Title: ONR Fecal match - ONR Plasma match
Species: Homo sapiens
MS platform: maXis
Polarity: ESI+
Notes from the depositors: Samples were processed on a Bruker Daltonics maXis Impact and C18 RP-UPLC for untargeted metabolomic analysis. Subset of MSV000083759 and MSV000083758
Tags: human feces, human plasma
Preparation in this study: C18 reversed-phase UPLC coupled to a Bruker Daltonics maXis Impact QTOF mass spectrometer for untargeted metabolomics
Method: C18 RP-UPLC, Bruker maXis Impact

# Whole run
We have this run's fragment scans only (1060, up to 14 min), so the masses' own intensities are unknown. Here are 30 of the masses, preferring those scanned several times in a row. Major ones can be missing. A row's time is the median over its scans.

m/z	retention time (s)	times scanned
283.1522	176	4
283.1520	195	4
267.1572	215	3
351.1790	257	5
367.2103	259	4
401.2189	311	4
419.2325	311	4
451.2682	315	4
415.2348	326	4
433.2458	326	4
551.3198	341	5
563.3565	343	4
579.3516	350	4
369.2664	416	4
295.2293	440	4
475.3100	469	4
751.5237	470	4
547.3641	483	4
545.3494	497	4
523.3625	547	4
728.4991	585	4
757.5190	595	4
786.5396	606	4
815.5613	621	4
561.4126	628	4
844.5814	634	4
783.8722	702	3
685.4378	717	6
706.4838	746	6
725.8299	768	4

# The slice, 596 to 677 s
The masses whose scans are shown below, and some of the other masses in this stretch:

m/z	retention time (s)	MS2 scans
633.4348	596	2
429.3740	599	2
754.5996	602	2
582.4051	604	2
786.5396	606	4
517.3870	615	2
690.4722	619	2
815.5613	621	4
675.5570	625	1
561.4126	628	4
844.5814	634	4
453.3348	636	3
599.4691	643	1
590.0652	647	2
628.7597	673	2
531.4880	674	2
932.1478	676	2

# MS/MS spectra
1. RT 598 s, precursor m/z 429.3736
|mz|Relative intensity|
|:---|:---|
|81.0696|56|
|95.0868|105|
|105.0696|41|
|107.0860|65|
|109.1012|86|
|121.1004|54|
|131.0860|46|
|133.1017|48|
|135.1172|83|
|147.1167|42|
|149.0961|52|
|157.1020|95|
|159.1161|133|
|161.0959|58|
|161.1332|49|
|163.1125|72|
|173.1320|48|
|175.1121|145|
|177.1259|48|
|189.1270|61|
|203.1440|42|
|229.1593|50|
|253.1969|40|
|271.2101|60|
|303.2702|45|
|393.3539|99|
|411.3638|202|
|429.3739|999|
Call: C29H49O2+; most likely C29H48O2 as [M+H]+. No structure assigned. Likely class: Steroids and steroid derivatives.
Structure candidates for C29H48O2 [M+H]+, most likely first:
  CCC(CCC(C)C1CCC2C3C(=O)C=C4CC(O)CCC4(C)C3CCC12C)C(C)C: 30%
  CCC(CCC(C)C1CCC2C3C(C=O)=C4CC(O)CCC4(C)C3CCC12C)C(C)C: 8%
  Stigmastane-3,6-dione, CCC(CCC(C)C1CCC2C3CC(=O)C4CC(=O)CCC4(C)C3CCC12C)C(C)C: 5%
  CCC(CCC(C)C1CCC2C3C(=O)C(=O)C4CCCCC4(C)C3CCC12C)C(C)C: 3%
  other: 54%
Peaks:
  429.3739: precursor
  411.3638: C29H47O+
  393.3539: C29H45+
  303.2702: C21H35O+
  229.1593: C16H21O+
  203.1440: C14H19O+
  189.1270: C13H17O+
  175.1121: C12H15O+
  173.1320: C13H17+
  163.1125: C11H15O+
  161.1332: C12H17+
  161.0959: C11H13O+
  159.1161: C12H15+
  157.1020: C12H13+
  149.0961: C10H13O+
  147.1167: C11H15+
  135.1172: C10H15+
  133.1017: C10H13+
  131.0860: C10H11+
  121.1004: C9H13+
  109.1012: C8H13+
  107.0860: C8H11+
  105.0696: C8H9+
  95.0868: C7H11+
  81.0696: C6H9+

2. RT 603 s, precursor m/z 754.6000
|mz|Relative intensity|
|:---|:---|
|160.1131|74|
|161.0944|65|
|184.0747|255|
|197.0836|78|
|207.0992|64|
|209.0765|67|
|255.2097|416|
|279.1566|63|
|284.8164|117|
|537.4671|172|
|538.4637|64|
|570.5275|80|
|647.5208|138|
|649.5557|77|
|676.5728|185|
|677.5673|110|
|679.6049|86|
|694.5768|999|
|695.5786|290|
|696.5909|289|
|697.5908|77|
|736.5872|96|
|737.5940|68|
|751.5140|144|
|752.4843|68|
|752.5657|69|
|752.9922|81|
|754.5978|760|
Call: Tentative composition C47H80NO6+.
Peaks:
  754.5978: precursor
  736.5872: C47H78NO5+
  696.5909: C45H78NO4+
  694.5768: C45H76NO4+
  679.6049: C46H79O3+
  677.5673: C42H77O6+
  676.5728: C45H74NO3+
  649.5557: C44H73O3+
  647.5208: C40H71O6+
  570.5275: C38H68NO2+
  538.4637: C36H60NO2+
  537.4671: C37H61O2+
  255.2097: C19H27+
  184.0747: C12H10NO+
  160.1131: C11H14N+

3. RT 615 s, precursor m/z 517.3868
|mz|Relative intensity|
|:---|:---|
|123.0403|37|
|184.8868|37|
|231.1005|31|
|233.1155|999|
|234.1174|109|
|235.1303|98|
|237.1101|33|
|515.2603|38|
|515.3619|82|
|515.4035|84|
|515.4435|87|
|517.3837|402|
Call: C30H54NaO5+; most likely C30H54O5 as [M+Na]+. No structure assigned.
Peaks:
  517.3837: precursor
  235.1303: C12H20NaO3+

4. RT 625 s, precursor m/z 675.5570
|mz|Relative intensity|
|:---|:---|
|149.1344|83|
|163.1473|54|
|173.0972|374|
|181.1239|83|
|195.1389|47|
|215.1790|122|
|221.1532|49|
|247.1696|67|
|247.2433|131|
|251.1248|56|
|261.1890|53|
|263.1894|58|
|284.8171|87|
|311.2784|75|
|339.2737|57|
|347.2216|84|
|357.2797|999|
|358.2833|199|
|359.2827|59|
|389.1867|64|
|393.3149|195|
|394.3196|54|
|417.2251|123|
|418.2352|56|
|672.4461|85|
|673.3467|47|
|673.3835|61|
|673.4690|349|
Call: Tentative composition C42H75O6+.
Peaks:
  357.2797: C24H37O2+
  347.2216: C21H31O4+
  263.1894: C13H27O5+
  261.1890: C17H25O2+
  247.2433: C18H31+
  247.1696: C16H23O2+
  221.1532: C14H21O2+
  215.1790: C16H23+
  195.1389: C12H19O2+
  181.1239: C11H17O2+
  173.0972: C12H13O+
  163.1473: C12H19+
  149.1344: C11H17+

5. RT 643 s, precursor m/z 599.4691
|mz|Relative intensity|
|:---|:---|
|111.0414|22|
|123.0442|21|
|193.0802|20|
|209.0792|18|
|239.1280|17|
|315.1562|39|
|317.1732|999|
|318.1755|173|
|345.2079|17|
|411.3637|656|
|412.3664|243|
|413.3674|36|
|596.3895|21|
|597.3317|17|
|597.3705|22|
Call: C38H63O5+; most likely C38H62O5 as [M+H]+. No structure assigned.
Structure candidates for C38H62O5 [M+H]+, most likely first:
  CCC(CCC(C)C1CCC2C3C(=O)C=C4CC(OC(=O)CCCCCCCC(=O)O)CCC4(C)C3CCC12C)C(C)C (in silico): 15%
  other: 85%
Peaks:
  411.3637: C29H47O+
  317.1732: C19H25O4+

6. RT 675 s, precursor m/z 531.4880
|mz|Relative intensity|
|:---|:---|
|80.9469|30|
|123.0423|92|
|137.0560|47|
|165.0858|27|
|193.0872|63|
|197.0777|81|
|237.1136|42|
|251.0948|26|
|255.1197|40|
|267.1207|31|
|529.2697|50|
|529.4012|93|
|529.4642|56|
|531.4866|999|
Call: Ion formula C32H64N2NaO2+; adduct and structure open. Another ion of the same compound would help confirm this.

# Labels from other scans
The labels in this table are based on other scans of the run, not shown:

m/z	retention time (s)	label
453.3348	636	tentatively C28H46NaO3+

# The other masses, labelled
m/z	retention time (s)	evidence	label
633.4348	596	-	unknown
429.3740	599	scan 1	probably C29H48O2 [M+H]+
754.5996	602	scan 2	tentatively C47H80NO6+
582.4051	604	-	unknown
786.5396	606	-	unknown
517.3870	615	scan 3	probably C30H54O5 [M+Na]+
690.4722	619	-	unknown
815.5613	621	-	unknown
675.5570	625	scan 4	tentatively C42H75O6+
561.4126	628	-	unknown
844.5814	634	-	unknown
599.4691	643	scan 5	probably C38H62O5 [M+H]+
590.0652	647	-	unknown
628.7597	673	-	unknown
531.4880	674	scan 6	probably C32H64N2NaO2+
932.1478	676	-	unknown